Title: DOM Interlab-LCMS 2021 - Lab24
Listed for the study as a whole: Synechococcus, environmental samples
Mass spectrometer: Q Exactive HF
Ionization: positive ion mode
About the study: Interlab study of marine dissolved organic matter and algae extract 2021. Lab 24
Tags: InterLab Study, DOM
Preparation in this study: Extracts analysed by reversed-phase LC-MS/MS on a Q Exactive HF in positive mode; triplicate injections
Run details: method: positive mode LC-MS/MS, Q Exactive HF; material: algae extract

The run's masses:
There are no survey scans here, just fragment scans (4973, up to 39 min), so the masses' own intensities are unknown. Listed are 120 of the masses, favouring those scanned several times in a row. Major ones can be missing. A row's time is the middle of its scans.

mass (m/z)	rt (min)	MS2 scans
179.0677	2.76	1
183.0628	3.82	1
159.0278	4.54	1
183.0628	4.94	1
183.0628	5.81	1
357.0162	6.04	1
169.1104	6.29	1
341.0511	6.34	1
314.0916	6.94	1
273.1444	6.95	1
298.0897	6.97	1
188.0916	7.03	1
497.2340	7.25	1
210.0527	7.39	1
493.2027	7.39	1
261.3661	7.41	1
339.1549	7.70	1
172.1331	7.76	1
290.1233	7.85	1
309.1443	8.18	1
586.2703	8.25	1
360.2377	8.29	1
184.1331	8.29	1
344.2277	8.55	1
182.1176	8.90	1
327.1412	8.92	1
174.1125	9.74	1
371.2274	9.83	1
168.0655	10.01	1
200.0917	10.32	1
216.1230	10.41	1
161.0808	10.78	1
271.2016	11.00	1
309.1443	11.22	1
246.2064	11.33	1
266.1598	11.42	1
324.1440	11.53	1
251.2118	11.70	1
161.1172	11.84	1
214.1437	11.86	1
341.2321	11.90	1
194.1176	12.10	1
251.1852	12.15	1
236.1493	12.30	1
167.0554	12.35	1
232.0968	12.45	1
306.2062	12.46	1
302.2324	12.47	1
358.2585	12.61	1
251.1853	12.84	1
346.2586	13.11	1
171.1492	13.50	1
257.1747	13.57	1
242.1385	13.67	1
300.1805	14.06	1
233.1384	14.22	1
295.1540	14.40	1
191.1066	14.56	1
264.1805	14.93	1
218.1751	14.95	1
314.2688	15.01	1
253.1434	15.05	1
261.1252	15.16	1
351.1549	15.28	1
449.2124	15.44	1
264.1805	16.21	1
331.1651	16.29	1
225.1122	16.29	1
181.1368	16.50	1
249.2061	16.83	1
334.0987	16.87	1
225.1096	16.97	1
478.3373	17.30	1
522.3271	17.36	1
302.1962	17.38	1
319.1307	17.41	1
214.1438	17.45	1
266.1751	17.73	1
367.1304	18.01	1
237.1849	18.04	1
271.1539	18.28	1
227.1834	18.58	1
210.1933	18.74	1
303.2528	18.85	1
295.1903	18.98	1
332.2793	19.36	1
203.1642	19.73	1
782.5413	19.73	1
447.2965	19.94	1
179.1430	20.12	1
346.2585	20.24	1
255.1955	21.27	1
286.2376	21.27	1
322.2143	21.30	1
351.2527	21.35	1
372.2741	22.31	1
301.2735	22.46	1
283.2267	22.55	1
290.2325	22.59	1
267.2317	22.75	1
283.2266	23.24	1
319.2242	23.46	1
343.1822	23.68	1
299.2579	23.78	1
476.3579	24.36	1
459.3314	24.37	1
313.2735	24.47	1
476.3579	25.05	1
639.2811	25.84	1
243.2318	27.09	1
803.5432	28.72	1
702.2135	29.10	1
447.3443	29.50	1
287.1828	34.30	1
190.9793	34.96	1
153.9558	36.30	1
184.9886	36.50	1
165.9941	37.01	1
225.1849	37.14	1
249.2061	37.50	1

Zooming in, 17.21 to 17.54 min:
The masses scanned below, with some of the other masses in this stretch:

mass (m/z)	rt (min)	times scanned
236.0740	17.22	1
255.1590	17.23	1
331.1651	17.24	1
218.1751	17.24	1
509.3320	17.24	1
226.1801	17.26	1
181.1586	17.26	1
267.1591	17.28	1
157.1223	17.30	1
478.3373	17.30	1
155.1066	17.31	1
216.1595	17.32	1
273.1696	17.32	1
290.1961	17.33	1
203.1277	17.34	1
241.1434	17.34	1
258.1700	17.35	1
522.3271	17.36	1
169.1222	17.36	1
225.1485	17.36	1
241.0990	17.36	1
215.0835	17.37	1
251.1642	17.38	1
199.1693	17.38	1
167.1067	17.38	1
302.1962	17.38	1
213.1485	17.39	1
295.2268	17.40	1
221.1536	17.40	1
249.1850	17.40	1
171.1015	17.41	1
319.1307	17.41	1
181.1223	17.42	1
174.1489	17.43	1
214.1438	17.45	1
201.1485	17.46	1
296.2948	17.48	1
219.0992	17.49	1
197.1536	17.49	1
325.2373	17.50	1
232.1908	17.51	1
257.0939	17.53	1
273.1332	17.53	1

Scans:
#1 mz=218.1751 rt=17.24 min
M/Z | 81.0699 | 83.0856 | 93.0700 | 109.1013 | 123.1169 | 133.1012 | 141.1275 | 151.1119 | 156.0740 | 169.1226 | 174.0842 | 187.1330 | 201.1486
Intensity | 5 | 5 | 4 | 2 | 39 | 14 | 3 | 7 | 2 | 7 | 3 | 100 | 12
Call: Composition C11H24NO3+; not identified further. (p = 1.00). Likely class: Fatty Acyls.
Peak formulas, by exact mass:
  201.1486: C11H21O3+ loss of NH3
  187.1330: C10H19O3+ loss of CH5N
  169.1226: C10H17O2+
  151.1119: C10H15O+
  133.1012: C10H13+
  123.1169: C9H15+
  83.0856: C6H11+
  81.0699: C6H9+

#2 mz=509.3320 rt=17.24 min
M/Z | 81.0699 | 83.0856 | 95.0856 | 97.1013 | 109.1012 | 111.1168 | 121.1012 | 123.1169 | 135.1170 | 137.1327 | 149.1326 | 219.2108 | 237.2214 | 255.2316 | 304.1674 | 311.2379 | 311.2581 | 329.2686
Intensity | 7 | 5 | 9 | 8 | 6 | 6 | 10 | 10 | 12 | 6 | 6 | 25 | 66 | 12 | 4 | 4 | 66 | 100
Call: Likely formula C25H48O10 ([M+H]+, ion C25H49O10+). (p = 0.99).
Peak formulas, by exact mass:
  329.2686: C19H37O4+
  311.2581: C19H35O3+
  255.2316: C16H31O2+
  237.2214: C16H29O+
  219.2108: C16H27+
  149.1326: C11H17+
  137.1327: C10H17+
  135.1170: C10H15+
  123.1169: C9H15+
  111.1168: C8H15+
  109.1012: C8H13+
  97.1013: C7H13+
  95.0856: C7H11+
  83.0856: C6H11+
  81.0699: C6H9+

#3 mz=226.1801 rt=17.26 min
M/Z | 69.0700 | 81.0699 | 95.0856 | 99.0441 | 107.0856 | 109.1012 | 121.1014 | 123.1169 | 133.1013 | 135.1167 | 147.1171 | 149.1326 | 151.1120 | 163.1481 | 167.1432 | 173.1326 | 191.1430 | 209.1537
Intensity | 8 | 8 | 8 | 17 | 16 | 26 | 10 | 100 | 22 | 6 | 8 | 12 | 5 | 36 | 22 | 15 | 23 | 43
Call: Composition C13H24NO2+; not identified further. (p = 1.00).
Peak formulas, by exact mass:
  209.1537: C13H21O2+ loss of NH3
  191.1430: C13H19O+ loss of H2O + NH3
  173.1326: C13H17+ loss of 2 H2O + NH3
  167.1432: C11H19O+ loss of C2H5NO
  163.1481: C12H19+ loss of CH5NO2
  151.1120: C10H15O+ loss of C3H9NO
  149.1326: C11H17+ loss of C2H7NO2
  147.1171: C11H15+
  135.1167: C10H15+ loss of C3H9NO2
  133.1013: C10H13+
  123.1169: C9H15+
  109.1012: C8H13+
  107.0856: C8H11+
  99.0441: C5H7O2+
  95.0856: C7H11+
  81.0699: C6H9+
  69.0700: C5H9+

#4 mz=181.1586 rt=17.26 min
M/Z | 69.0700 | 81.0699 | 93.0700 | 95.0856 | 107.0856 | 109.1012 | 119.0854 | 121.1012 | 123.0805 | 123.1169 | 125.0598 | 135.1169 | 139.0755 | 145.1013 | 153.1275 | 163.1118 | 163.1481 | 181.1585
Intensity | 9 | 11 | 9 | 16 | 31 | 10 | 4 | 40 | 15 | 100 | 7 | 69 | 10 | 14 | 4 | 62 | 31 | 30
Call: Composition C12H21O+; not identified further. Another ion of the same compound would help confirm this. (p = 0.97).
Peak formulas, by exact mass:
  181.1585: precursor
  163.1481: C12H19+ loss of H2O
  153.1275: C10H17O+ loss of C2H4
  135.1169: C10H15+ loss of C2H6O
  123.1169: C9H15+ loss of C3H6O
  123.0805: C8H11O+ loss of C4H10
  109.1012: C8H13+ loss of C4H8O
  107.0856: C8H11+ loss of C4H10O
  95.0856: C7H11+ loss of C5H10O
  93.0700: C7H9+ loss of C5H12O
  81.0699: C6H9+
  69.0700: C5H9+

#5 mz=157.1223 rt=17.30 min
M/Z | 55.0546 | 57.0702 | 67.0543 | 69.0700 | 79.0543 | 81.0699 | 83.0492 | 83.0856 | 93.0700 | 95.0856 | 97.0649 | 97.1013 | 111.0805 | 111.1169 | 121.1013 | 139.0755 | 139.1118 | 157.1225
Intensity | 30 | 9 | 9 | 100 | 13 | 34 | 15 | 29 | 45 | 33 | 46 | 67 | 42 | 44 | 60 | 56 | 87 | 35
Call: Likely formula C9H16O2 ([M+H]+, ion C9H17O2+). (p = 0.93). Likely class: Lactones.
Peak formulas, by exact mass:
  157.1225: precursor
  139.1118: C9H15O+ loss of H2O
  111.1169: C8H15+ loss of CH2O2
  111.0805: C7H11O+ loss of C2H6O
  97.1013: C7H13+ loss of C2H4O2
  97.0649: C6H9O+ loss of C3H8O
  95.0856: C7H11+ loss of C2H6O2
  93.0700: C7H9+
  83.0856: C6H11+ loss of C3H6O2
  83.0492: C5H7O+ loss of C4H10O
  81.0699: C6H9+ loss of C3H8O2
  79.0543: C6H7+
  69.0700: C5H9+ loss of C4H8O2
  67.0543: C5H7+ loss of C4H10O2
  57.0702: C4H9+
  55.0546: C4H7+
Candidates for C9H16O2 [M+H]+, with the chance of each:
  Delta-nonalactone, CCCCC1CCCC(=O)O1, p=10%
  Allyl hexanoate, C=CCOC(=O)CCCCC, p=8%
  Hept-trans-2-en-1-yl acetate, CCCCC=CCOC(C)=O, p=6%
  8-ethyloxocan-2-one, CCC1CCCCCC(=O)O1, p=6%
  -Nonanolactone, CCCCCC1CCC(=O)O1, p=5%
  not listed, p=65%

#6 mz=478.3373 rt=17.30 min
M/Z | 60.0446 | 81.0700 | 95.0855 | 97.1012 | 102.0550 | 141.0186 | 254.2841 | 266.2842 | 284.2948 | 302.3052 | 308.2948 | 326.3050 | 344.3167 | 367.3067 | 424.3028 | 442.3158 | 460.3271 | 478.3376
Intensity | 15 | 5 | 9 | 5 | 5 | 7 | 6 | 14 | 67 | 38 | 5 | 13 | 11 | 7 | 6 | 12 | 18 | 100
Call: Composition C24H48NO8+; not identified further. (p = 0.96).
Peak formulas, by exact mass:
  478.3376: precursor
  460.3271: C24H46NO7+ loss of H2O
  442.3158: C24H44NO6+ loss of 2 H2O
  344.3167: C20H42NO3+
  326.3050: C20H40NO2+
  308.2948: C20H38NO+
  302.3052: C18H40NO2+
  284.2948: C18H38NO+
  266.2842: C18H36N+
  254.2841: C17H36N+
  141.0186: C6H5O4+
  102.0550: C4H8NO2+
  97.1012: C7H13+
  95.0855: C7H11+
  81.0700: C6H9+
  60.0446: C2H6NO+

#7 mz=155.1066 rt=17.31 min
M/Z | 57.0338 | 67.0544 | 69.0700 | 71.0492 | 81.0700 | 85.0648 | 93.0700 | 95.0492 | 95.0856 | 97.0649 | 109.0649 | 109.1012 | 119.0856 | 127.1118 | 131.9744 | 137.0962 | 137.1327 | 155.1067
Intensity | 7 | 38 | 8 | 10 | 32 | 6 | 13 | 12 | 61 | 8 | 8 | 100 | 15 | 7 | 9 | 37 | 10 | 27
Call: Likely formula C9H14O2 ([M+H]+, ion C9H15O2+). (p = 0.82).
Peak formulas, by exact mass:
  155.1067: precursor
  137.0962: C9H13O+ loss of H2O
  127.1118: C8H15O+ loss of CO
  119.0856: C9H11+ loss of 2 H2O
  109.1012: C8H13+ loss of CH2O2
  109.0649: C7H9O+ loss of C2H6O
  97.0649: C6H9O+ loss of C3H6O
  95.0856: C7H11+ loss of C2H4O2
  95.0492: C6H7O+ loss of C3H8O
  93.0700: C7H9+ loss of C2H6O2
  85.0648: C5H9O+ loss of C4H6O
  81.0700: C6H9+ loss of C3H6O2
  71.0492: C4H7O+ loss of C5H8O
  69.0700: C5H9+ loss of C4H6O2
  67.0544: C5H7+ loss of C4H8O2
  57.0338: C3H5O+ loss of C6H10O
Candidates for C9H14O2 [M+H]+, with the chance of each:
  5-pent-1-enyloxolan-2-one, CCCC=CC1CCC(=O)O1, p=18%
  not listed, p=82%

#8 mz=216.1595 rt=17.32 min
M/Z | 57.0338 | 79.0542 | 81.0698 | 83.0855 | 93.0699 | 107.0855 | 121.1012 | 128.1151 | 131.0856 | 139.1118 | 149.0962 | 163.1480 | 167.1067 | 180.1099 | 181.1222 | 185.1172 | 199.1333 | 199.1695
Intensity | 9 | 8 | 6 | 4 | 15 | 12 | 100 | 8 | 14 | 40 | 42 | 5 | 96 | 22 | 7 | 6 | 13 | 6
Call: Likely formula C11H18O3 ([M+NH4]+, ion C11H22NO3+). (p = 0.99).
Peak formulas, by exact mass:
  199.1333: C11H19O3+ loss of NH3
  185.1172: C10H17O3+ loss of CH5N
  181.1222: C11H17O2+ loss of H2O + NH3
  167.1067: C10H15O2+
  149.0962: C10H13O+
  139.1118: C9H15O+ loss of C2H7NO2
  131.0856: C10H11+
  107.0855: C8H11+
  93.0699: C7H9+
  83.0855: C6H11+
  81.0698: C6H9+
  79.0542: C6H7+
  57.0338: C3H5O+

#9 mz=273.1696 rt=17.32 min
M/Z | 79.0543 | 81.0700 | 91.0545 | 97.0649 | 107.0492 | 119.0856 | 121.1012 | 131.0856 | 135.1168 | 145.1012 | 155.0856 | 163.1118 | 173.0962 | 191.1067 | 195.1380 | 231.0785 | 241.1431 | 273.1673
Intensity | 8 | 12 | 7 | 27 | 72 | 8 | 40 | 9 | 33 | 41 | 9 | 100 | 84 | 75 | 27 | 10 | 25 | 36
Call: Likely formula C14H24O5 ([M+H]+, ion C14H25O5+). (p = 0.98).
Peak formulas, by exact mass:
  273.1673: precursor
  241.1431: C13H21O4+ loss of CH4O
  195.1380: C12H19O2+ loss of C2H6O3
  191.1067: C12H15O2+
  173.0962: C12H13O+
  163.1118: C11H15O+
  155.0856: C12H11+
  145.1012: C11H13+
  135.1168: C10H15+
  131.0856: C10H11+
  119.0856: C9H11+
  107.0492: C7H7O+
  97.0649: C6H9O+
  91.0545: C7H7+
  81.0700: C6H9+
  79.0543: C6H7+
Candidates for C14H24O5 [M+H]+, with the chance of each:
  dimethyl (E)-4-hydroxydodec-2-enedioate, COC(=O)C=CC(O)CCCCCCCC(=O)OC, p=18%
  not listed, p=82%

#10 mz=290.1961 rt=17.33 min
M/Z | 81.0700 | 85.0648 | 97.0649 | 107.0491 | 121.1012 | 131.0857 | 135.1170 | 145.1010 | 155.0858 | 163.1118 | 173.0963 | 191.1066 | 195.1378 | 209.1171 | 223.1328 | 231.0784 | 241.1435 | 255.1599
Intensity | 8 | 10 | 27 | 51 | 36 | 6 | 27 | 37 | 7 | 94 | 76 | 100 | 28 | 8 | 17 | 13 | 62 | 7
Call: Elutes with scan 9, and together they fit one molecule, C14H24O5, as [M+H]+ there and [M+NH4]+ here. So this ion is probably C14H28NO5+.
Peak formulas, by exact mass:
  255.1599: C14H23O4+ loss of H2O + NH3
  241.1435: C13H21O4+
  223.1328: C13H19O3+
  209.1171: C12H17O3+
  195.1378: C12H19O2+
  191.1066: C12H15O2+
  173.0963: C12H13O+
  163.1118: C11H15O+
  155.0858: C12H11+
  145.1010: C11H13+
  135.1170: C10H15+
  131.0857: C10H11+
  107.0491: C7H7O+
  97.0649: C6H9O+
  85.0648: C5H9O+
  81.0700: C6H9+

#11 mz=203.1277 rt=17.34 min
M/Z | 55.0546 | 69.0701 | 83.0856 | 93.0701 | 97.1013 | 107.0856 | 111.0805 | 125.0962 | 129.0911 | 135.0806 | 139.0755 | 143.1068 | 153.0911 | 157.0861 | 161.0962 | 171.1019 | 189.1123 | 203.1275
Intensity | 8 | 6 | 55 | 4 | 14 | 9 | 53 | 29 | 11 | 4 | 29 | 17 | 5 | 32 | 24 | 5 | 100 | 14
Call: Likely formula C10H18O4 ([M+H]+, ion C10H19O4+). (p = 0.96). Likely class: Fatty Acyls.
Peak formulas, by exact mass:
  203.1275: precursor
  189.1123: C9H17O4+ loss of CH2
  171.1019: C9H15O3+ loss of CH4O
  157.0861: C8H13O3+ loss of C2H6O
  153.0911: C9H13O2+
  143.1068: C8H15O2+ loss of C2H4O2
  139.0755: C8H11O2+
  135.0806: C9H11O+
  129.0911: C7H13O2+ loss of C3H6O2
  125.0962: C8H13O+ loss of C2H6O3
  111.0805: C7H11O+ loss of C3H8O3
  107.0856: C8H11+
  97.1013: C7H13+
  93.0701: C7H9+
  83.0856: C6H11+
  69.0701: C5H9+
  55.0546: C4H7+
Candidates for C10H18O4 [M+H]+, with the chance of each:
  8-ethoxy-8-oxooctanoic acid, CCOC(=O)CCCCCCC(=O)O, p=18%
  Dimethyl suberate, COC(=O)CCCCCCC(=O)OC, p=13%
  Sebacic acid, O=C(O)CCCCCCCCC(=O)O, p=9%
  COC(=O)CCCCCCCC(=O)O, p=8%
  not listed, p=52%

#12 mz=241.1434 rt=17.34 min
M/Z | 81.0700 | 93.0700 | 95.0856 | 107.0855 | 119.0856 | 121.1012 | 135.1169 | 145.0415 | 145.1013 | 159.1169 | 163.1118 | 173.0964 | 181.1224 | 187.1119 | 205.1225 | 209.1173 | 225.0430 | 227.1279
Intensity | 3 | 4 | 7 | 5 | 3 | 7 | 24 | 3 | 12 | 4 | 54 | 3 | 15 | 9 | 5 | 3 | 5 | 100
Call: Composition C13H21O4+; not identified further. (p = 1.00).
Peak formulas, by exact mass:
  227.1279: C12H19O4+ loss of CH2
  205.1225: C13H17O2+ loss of 2 H2O
  187.1119: C13H15O+ loss of 3 H2O
  181.1224: C11H17O2+ loss of C2H4O2
  163.1118: C11H15O+ loss of C2H6O3
  159.1169: C12H15+
  145.1013: C11H13+
  135.1169: C10H15+
  107.0855: C8H11+
  95.0856: C7H11+
  93.0700: C7H9+

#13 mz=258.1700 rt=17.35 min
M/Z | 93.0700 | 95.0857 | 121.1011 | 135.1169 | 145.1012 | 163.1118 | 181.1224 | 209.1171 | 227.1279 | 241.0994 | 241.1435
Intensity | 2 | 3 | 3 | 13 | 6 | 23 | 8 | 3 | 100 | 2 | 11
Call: Composition C13H24NO4+; not identified further. (p = 1.00).
Peak formulas, by exact mass:
  241.1435: C13H21O4+ loss of NH3
  227.1279: C12H19O4+ loss of CH5N
  181.1224: C11H17O2+ loss of C2H7NO2
  163.1118: C11H15O+
  145.1012: C11H13+
  135.1169: C10H15+

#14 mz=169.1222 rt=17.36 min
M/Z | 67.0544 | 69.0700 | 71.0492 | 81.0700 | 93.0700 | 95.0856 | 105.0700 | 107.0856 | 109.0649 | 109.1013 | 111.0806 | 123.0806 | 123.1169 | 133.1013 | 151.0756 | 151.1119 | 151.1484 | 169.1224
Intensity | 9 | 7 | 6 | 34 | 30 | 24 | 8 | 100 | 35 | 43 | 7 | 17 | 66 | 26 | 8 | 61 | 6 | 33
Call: Likely formula C10H16O2 ([M+H]+, ion C10H17O2+). (p = 0.97).
Peak formulas, by exact mass:
  169.1224: precursor
  151.1119: C10H15O+ loss of H2O
  133.1013: C10H13+ loss of 2 H2O
  123.1169: C9H15+ loss of CH2O2
  123.0806: C8H11O+ loss of C2H6O
  111.0806: C7H11O+ loss of C3H6O
  109.1013: C8H13+ loss of C2H4O2
  109.0649: C7H9O+ loss of C3H8O
  107.0856: C8H11+ loss of C2H6O2
  105.0700: C8H9+
  95.0856: C7H11+ loss of C3H6O2
  93.0700: C7H9+ loss of C3H8O2
  81.0700: C6H9+ loss of C4H8O2
  71.0492: C4H7O+ loss of C6H10O
  69.0700: C5H9+
  67.0544: C5H7+

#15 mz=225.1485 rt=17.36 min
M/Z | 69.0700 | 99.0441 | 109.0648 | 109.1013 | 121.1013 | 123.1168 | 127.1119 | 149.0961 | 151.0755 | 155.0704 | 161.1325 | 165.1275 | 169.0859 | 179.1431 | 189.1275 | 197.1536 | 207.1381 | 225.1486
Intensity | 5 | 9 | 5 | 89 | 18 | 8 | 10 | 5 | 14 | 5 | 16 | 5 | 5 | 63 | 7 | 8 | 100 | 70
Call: Likely formula C13H20O3 ([M+H]+, ion C13H21O3+). (p = 0.85).
Peak formulas, by exact mass:
  225.1486: precursor
  207.1381: C13H19O2+ loss of H2O
  197.1536: C12H21O2+ loss of CO
  189.1275: C13H17O+ loss of 2 H2O
  179.1431: C12H19O+ loss of CH2O2
  169.0859: C9H13O3+ loss of C4H8
  165.1275: C11H17O+ loss of C2H4O2
  161.1325: C12H17+ loss of CH2O2 + H2O
  155.0704: C8H11O3+ loss of C5H10
  151.0755: C9H11O2+ loss of C4H10O
  149.0961: C10H13O+ loss of C3H8O2
  127.1119: C8H15O+ loss of C5H6O2
  123.1168: C9H15+
  109.1013: C8H13+
  109.0648: C7H9O+
  99.0441: C5H7O2+
  69.0700: C5H9+

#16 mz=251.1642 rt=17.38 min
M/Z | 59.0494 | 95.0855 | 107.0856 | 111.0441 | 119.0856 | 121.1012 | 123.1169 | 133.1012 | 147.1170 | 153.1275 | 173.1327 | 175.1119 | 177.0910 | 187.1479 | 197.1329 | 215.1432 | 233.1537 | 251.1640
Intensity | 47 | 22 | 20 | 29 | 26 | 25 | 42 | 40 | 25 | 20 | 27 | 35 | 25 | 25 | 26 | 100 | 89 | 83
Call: Likely formula C15H22O3 ([M+H]+, ion C15H23O3+). (p = 0.85).
Peak formulas, by exact mass:
  251.1640: precursor
  233.1537: C15H21O2+ loss of H2O
  215.1432: C15H19O+ loss of 2 H2O
  197.1329: C15H17+ loss of 3 H2O
  187.1479: C14H19+ loss of CH2O2 + H2O
  177.0910: C11H13O2+ loss of C4H10O
  175.1119: C12H15O+ loss of C3H8O2
  173.1327: C13H17+ loss of C2H6O3
  153.1275: C10H17O+ loss of C5H6O2
  147.1170: C11H15+
  133.1012: C10H13+
  123.1169: C9H15+
  119.0856: C9H11+
  111.0441: C6H7O2+
  107.0856: C8H11+
  95.0855: C7H11+
  59.0494: C3H7O+

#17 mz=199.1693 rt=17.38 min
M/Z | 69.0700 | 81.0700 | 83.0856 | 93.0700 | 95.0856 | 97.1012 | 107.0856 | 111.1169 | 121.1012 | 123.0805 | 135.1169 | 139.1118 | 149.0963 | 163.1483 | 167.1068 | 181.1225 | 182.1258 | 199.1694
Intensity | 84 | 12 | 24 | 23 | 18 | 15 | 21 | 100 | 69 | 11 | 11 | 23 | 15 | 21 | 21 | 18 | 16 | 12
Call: Likely formula C12H22O2 ([M+H]+, ion C12H23O2+). (p = 0.94).
Peak formulas, by exact mass:
  199.1694: precursor
  163.1483: C12H19+ loss of 2 H2O
  139.1118: C9H15O+ loss of C3H8O
  135.1169: C10H15+
  111.1169: C8H15+ loss of C4H8O2
  107.0856: C8H11+
  97.1012: C7H13+
  95.0856: C7H11+
  93.0700: C7H9+
  83.0856: C6H11+
  81.0700: C6H9+
  69.0700: C5H9+

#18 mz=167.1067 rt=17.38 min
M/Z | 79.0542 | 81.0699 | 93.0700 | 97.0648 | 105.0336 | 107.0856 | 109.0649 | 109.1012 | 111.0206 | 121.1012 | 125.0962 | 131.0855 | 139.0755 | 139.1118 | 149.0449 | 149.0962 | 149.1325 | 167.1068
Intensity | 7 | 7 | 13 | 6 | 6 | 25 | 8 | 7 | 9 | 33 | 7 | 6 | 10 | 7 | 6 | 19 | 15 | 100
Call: Composition C10H15O2+; not identified further. Possibly formed in the source. (p = 1.00).
Peak formulas, by exact mass:
  167.1068: precursor
  149.0962: C10H13O+ loss of H2O
  139.1118: C9H15O+ loss of CO
  139.0755: C8H11O2+ loss of C2H4
  131.0855: C10H11+ loss of 2 H2O
  125.0962: C8H13O+ loss of C2H2O
  109.1012: C8H13+ loss of C2H2O2
  109.0649: C7H9O+ loss of C3H6O
  107.0856: C8H11+ loss of C2H4O2
  105.0336: C7H5O+
  97.0648: C6H9O+ loss of C4H6O
  93.0700: C7H9+ loss of C3H6O2
  81.0699: C6H9+ loss of C4H6O2
  79.0542: C6H7+ loss of C4H8O2

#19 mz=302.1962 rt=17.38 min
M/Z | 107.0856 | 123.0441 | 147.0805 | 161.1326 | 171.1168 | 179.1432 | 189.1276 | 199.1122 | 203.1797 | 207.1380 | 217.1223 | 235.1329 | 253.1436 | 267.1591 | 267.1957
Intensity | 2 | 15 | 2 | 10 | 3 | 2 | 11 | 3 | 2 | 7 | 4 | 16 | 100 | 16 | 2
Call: Likely formula C15H24O5 ([M+NH4]+, ion C15H28NO5+). (p = 0.99).
Peak formulas, by exact mass:
  267.1591: C15H23O4+ loss of H2O + NH3
  253.1436: C14H21O4+
  235.1329: C14H19O3+
  217.1223: C14H17O2+
  207.1380: C13H19O2+
  189.1276: C13H17O+
  161.1326: C12H17+
  123.0441: C7H7O2+

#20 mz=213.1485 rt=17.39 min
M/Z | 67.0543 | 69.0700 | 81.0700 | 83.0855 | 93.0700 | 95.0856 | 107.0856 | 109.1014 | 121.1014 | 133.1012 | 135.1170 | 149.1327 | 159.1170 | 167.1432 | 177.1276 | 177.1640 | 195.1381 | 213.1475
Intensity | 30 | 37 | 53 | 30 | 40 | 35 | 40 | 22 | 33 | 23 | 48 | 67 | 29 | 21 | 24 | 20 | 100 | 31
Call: Composition C12H21O3+; not identified further. (p = 1.00).
Peak formulas, by exact mass:
  213.1475: precursor
  195.1381: C12H19O2+ loss of H2O
  177.1276: C12H17O+ loss of 2 H2O
  167.1432: C11H19O+ loss of CH2O2
  159.1170: C12H15+ loss of 3 H2O
  149.1327: C11H17+ loss of CH2O2 + H2O
  135.1170: C10H15+ loss of C2H6O3
  133.1012: C10H13+
  109.1014: C8H13+
  107.0856: C8H11+
  95.0856: C7H11+
  93.0700: C7H9+
  83.0855: C6H11+
  81.0700: C6H9+
  69.0700: C5H9+
  67.0543: C5H7+

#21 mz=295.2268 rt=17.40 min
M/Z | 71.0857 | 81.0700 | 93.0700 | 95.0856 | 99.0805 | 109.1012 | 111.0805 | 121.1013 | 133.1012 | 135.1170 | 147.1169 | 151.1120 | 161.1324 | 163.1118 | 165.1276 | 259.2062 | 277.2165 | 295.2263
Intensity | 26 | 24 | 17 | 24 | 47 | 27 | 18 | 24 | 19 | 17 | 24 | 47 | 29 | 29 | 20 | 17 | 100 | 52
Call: Likely formula C18H30O3 ([M+H]+, ion C18H31O3+). (p = 0.93). Likely class: Fatty Acyls.
Peak formulas, by exact mass:
  295.2263: precursor
  277.2165: C18H29O2+ loss of H2O
  259.2062: C18H27O+ loss of 2 H2O
  165.1276: C11H17O+
  163.1118: C11H15O+
  161.1324: C12H17+
  151.1120: C10H15O+
  147.1169: C11H15+
  135.1170: C10H15+
  133.1012: C10H13+
  111.0805: C7H11O+
  109.1012: C8H13+
  99.0805: C6H11O+
  95.0856: C7H11+
  93.0700: C7H9+
  81.0700: C6H9+
  71.0857: C5H11+

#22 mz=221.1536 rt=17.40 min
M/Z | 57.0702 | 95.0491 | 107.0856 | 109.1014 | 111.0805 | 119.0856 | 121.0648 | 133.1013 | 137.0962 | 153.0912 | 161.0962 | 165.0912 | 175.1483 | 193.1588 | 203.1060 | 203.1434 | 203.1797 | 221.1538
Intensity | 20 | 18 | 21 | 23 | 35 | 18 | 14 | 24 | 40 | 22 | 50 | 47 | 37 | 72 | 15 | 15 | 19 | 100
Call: Likely formula C14H20O2 ([M+H]+, ion C14H21O2+). (p = 0.78).
Peak formulas, by exact mass:
  221.1538: precursor
  203.1434: C14H19O+ loss of H2O
  193.1588: C13H21O+ loss of CO
  175.1483: C13H19+ loss of CH2O2
  165.0912: C10H13O2+ loss of C4H8
  161.0962: C11H13O+ loss of C3H8O
  153.0912: C9H13O2+ loss of C5H8
  137.0962: C9H13O+ loss of C5H8O
  133.1013: C10H13+ loss of C4H8O2
  121.0648: C8H9O+
  119.0856: C9H11+
  111.0805: C7H11O+
  109.1014: C8H13+
  107.0856: C8H11+
  95.0491: C6H7O+
  57.0702: C4H9+
Candidates for C14H20O2 [M+H]+, with the chance of each:
  2,6-Di-tert-butyl-1,4-benzoquinone, CC(C)(C)C1=CC(=O)C=C(C(C)(C)C)C1=O, p=16%
  3,5-Di-tert-butyl-o-benzoquinone, CC(C)(C)C1=CC(=O)C(=O)C(C(C)(C)C)=C1, p=7%
  CC(C)(C)C1=CC(=O)C(C(C)(C)C)=CC1=O, p=5%
  not listed, p=72%

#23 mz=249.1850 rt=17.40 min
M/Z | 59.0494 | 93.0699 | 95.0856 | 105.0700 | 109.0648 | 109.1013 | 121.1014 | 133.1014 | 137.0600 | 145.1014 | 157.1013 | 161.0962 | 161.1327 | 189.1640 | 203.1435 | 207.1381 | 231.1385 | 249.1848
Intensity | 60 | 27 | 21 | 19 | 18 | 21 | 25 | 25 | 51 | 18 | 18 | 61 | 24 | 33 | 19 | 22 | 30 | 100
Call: Composition C16H25O2+; not identified further. (p = 1.00).
Peak formulas, by exact mass:
  249.1848: precursor
  207.1381: C13H19O2+ loss of C3H6
  203.1435: C14H19O+ loss of C2H6O
  189.1640: C14H21+ loss of C2H4O2
  161.1327: C12H17+ loss of C4H8O2
  161.0962: C11H13O+ loss of C5H12O
  145.1014: C11H13+
  137.0600: C8H9O2+
  133.1014: C10H13+
  109.1013: C8H13+
  109.0648: C7H9O+
  105.0700: C8H9+
  95.0856: C7H11+
  93.0699: C7H9+
  59.0494: C3H7O+

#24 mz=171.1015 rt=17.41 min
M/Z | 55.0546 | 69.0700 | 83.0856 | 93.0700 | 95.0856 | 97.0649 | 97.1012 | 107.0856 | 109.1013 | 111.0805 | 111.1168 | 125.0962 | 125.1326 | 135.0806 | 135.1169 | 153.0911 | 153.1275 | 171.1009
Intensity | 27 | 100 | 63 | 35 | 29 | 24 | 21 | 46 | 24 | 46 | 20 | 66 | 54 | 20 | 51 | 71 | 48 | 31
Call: Likely formula C9H14O3 ([M+H]+, ion C9H15O3+). (p = 0.94).
Peak formulas, by exact mass:
  171.1009: precursor
  153.0911: C9H13O2+ loss of H2O
  135.0806: C9H11O+ loss of 2 H2O
  125.0962: C8H13O+ loss of CH2O2
  111.0805: C7H11O+ loss of C2H4O2
  109.1013: C8H13+ loss of CH2O3
  107.0856: C8H11+ loss of CH2O2 + H2O
  97.1012: C7H13+ loss of C2H2O3
  97.0649: C6H9O+ loss of C3H6O2
  95.0856: C7H11+ loss of C2H4O3
  93.0700: C7H9+ loss of C2H6O3
  83.0856: C6H11+ loss of C3H4O3
  69.0700: C5H9+
  55.0546: C4H7+
Candidates for C9H14O3 [M+H]+, with the chance of each:
  4-hydroxybut-2-enyl 2-methylbut-2-enoate, CC=C(C)C(=O)OCC=CCO, p=9%
  [(Z)-hex-2-enyl] 2-oxopropanoate, CCCC=CCOC(=O)C(C)=O, p=4%
  not listed, p=87%

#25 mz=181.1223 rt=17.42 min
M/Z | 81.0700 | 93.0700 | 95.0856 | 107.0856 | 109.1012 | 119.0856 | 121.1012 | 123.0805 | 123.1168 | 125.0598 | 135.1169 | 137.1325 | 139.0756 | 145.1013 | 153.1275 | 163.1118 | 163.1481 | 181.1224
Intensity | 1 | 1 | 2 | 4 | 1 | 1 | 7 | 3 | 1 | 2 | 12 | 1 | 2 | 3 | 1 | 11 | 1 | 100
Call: Putatively Dihydroactinidiolide (C11H16O2, [M+H]+): CC1(C)CCCC2(C)OC(=O)C=C12. (Organoheterocyclic compounds / Benzofurans).
Peak formulas, by exact mass:
  181.1224: precursor
  163.1118: C11H15O+ loss of H2O
  153.1275: C10H17O+ loss of CO
  145.1013: C11H13+ loss of 2 H2O
  139.0756: C8H11O2+ loss of C3H6
  137.1325: C10H17+ loss of CO2
  135.1169: C10H15+ loss of CH2O2
  125.0598: C7H9O2+ loss of C4H8
  123.0805: C8H11O+ loss of C3H6O
  119.0856: C9H11+ loss of C2H6O2
  109.1012: C8H13+ loss of C3H4O2
  107.0856: C8H11+ loss of C3H6O2
  95.0856: C7H11+ loss of C4H6O2
  93.0700: C7H9+ loss of C4H8O2
  81.0700: C6H9+

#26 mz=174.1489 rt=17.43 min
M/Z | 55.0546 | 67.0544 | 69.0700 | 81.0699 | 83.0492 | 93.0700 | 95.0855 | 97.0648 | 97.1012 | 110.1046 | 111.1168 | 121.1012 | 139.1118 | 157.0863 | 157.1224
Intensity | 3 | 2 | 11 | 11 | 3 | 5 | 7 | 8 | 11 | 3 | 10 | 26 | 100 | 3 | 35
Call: Likely formula C9H16O2 ([M+NH4]+, ion C9H20NO2+). (p = 0.98). Likely class: Lactones.
Peak formulas, by exact mass:
  157.1224: C9H17O2+ loss of NH3
  139.1118: C9H15O+ loss of H2O + NH3
  111.1168: C8H15+ loss of CH5NO2
  97.1012: C7H13+ loss of C2H7NO2
  97.0648: C6H9O+
  95.0855: C7H11+
  93.0700: C7H9+
  81.0699: C6H9+
  69.0700: C5H9+
Candidates for C9H16O2 [M+NH4]+, with the chance of each:
  -Nonanolactone, CCCCCC1CCC(=O)O1, p=19%
  3-Methyl-4-octanolide, CCCCC1OC(=O)CC1C, p=11%
  6-methyl-6-propyloxan-2-one, CCCC1(C)CCCC(=O)O1, p=7%
  6,6-diethyloxan-2-one, CCC1(CC)CCCC(=O)O1, p=6%
  4-methyl-4-pentyloxetan-2-one, CCCCCC1(C)CC(=O)O1, p=4%
  not listed, p=53%

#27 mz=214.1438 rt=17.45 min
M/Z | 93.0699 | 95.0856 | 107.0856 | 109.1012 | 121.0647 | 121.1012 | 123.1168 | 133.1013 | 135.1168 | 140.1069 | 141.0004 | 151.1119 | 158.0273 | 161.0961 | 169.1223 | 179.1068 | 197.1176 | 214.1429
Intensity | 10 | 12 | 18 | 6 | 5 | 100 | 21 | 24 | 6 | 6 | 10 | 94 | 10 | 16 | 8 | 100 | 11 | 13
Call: Likely formula C11H16O3 ([M+NH4]+, ion C11H20NO3+). (p = 0.99).
Peak formulas, by exact mass:
  214.1429: precursor
  197.1176: C11H17O3+ loss of NH3
  179.1068: C11H15O2+ loss of H2O + NH3
  169.1223: C10H17O2+ loss of CH3NO
  161.0961: C11H13O+ loss of 2 H2O + NH3
  151.1119: C10H15O+ loss of CH5NO2
  135.1168: C10H15+ loss of CH5NO3
  133.1013: C10H13+
  123.1168: C9H15+ loss of C2H5NO3
  121.0647: C8H9O+
  109.1012: C8H13+
  107.0856: C8H11+
  95.0856: C7H11+
  93.0699: C7H9+

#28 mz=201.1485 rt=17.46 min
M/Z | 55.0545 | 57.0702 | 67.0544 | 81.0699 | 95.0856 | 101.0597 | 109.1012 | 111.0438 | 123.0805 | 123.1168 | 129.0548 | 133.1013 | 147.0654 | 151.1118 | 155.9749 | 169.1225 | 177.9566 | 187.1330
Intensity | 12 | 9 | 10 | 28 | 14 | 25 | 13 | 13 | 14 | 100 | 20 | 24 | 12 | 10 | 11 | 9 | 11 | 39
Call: Composition C11H21O3+; not identified further. (p = 1.00).
Peak formulas, by exact mass:
  187.1330: C10H19O3+ loss of CH2
  169.1225: C10H17O2+ loss of CH4O
  151.1118: C10H15O+
  133.1013: C10H13+
  129.0548: C6H9O3+ loss of C5H12
  123.1168: C9H15+ loss of C2H6O3
  123.0805: C8H11O+
  109.1012: C8H13+ loss of C3H8O3
  101.0597: C5H9O2+
  95.0856: C7H11+
  81.0699: C6H9+
  67.0544: C5H7+
  57.0702: C4H9+
  55.0545: C4H7+

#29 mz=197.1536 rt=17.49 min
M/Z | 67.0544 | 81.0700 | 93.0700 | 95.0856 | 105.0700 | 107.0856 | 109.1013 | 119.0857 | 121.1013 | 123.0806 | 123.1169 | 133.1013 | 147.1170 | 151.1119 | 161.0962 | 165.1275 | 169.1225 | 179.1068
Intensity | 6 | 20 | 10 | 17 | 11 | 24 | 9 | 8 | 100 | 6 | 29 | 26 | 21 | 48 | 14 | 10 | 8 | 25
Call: Composition C12H21O2+; not identified further. (p = 1.00).
Peak formulas, by exact mass:
  169.1225: C10H17O2+ loss of C2H4
  165.1275: C11H17O+ loss of CH4O
  151.1119: C10H15O+ loss of C2H6O
  147.1170: C11H15+
  133.1013: C10H13+
  123.1169: C9H15+ loss of C3H6O2
  123.0806: C8H11O+ loss of C4H10O
  119.0857: C9H11+
  109.1013: C8H13+ loss of C4H8O2
  107.0856: C8H11+ loss of C4H10O2
  105.0700: C8H9+
  95.0856: C7H11+
  93.0700: C7H9+
  81.0700: C6H9+
  67.0544: C5H7+

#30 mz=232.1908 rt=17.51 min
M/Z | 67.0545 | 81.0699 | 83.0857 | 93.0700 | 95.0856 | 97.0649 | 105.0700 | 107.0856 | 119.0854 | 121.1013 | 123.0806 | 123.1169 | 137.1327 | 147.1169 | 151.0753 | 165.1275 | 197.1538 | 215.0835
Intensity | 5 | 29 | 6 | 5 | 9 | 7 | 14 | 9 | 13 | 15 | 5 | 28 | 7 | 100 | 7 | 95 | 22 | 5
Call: Likely formula C12H22O3 ([M+NH4]+, ion C12H26NO3+). (p = 0.98).
Peak formulas, by exact mass:
  197.1538: C12H21O2+ loss of H2O + NH3
  165.1275: C11H17O+
  147.1169: C11H15+
  137.1327: C10H17+
  123.1169: C9H15+
  123.0806: C8H11O+
  119.0854: C9H11+
  107.0856: C8H11+
  105.0700: C8H9+
  97.0649: C6H9O+
  95.0856: C7H11+
  93.0700: C7H9+
  83.0857: C6H11+
  81.0699: C6H9+
  67.0545: C5H7+

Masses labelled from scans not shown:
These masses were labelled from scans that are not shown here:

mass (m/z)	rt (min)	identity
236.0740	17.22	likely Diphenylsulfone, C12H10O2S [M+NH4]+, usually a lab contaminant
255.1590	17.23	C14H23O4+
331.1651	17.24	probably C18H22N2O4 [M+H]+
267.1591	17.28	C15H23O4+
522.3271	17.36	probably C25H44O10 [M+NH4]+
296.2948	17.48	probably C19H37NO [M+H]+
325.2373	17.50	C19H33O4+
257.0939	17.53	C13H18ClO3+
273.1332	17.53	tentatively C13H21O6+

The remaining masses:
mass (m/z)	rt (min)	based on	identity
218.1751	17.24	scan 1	C11H24NO3+
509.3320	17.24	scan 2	probably C25H48O10 [M+H]+
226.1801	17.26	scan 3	C13H24NO2+
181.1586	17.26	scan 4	probably C12H21O+
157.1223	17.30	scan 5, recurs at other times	probably C9H16O2 [M+H]+ (perhaps background, or a peak's tail)
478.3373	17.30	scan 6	C24H48NO8+
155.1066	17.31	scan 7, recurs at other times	probably C9H14O2 [M+H]+ (perhaps background, or a peak's tail)
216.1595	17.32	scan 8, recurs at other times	probably C11H18O3 [M+NH4]+ (perhaps background, or a peak's tail)
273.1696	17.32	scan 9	probably C14H24O5 [M+H]+
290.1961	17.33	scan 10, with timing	probably [M+NH4]+ of the molecule that gives 273.1696 (C14H24O5)
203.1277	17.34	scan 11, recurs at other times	probably C10H18O4 [M+H]+ (perhaps background, or a peak's tail)
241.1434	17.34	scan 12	C13H21O4+
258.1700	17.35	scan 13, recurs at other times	C13H24NO4+ (perhaps background, or a peak's tail)
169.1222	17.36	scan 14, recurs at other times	probably C10H16O2 [M+H]+ (perhaps background, or a peak's tail)
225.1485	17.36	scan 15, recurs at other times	probably C13H20O3 [M+H]+ (perhaps background, or a peak's tail)
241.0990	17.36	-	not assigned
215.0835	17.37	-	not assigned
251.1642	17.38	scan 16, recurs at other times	probably C15H22O3 [M+H]+ (perhaps background, or a peak's tail)
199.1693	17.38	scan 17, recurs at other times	probably C12H22O2 [M+H]+ (perhaps background, or a peak's tail)
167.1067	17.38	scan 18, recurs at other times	C10H15O2+ (perhaps background, or a peak's tail)
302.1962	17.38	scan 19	probably C15H24O5 [M+NH4]+
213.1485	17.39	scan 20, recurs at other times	C12H21O3+ (perhaps background, or a peak's tail)
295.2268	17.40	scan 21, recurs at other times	probably C18H30O3 [M+H]+ (perhaps background, or a peak's tail)
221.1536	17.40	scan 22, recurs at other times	probably C14H20O2 [M+H]+ (perhaps background, or a peak's tail)
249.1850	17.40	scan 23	C16H25O2+
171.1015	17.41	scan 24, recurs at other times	probably C9H14O3 [M+H]+ (perhaps background, or a peak's tail)
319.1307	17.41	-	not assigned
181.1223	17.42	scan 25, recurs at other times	putatively Dihydroactinidiolide, C11H16O2 [M+H]+ (perhaps background, or a peak's tail)
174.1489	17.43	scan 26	probably C9H16O2 [M+NH4]+
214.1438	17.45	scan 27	probably C11H16O3 [M+NH4]+
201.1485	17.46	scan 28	C11H21O3+
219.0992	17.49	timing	probably [M+Na]+ of the molecule that gives 214.1438 (C11H16O3)
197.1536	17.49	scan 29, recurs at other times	C12H21O2+ (perhaps background, or a peak's tail)
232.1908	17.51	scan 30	probably C12H22O3 [M+NH4]+

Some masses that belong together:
- At 17.32 min, 2 masses probably come from one molecule, C14H24O5: 273.1696 [M+H]+ and 290.1961 [M+NH4]+.
- At 17.45 min, 2 masses probably come from one molecule, C11H16O3: 214.1438 [M+NH4]+ and 219.0992 [M+Na]+.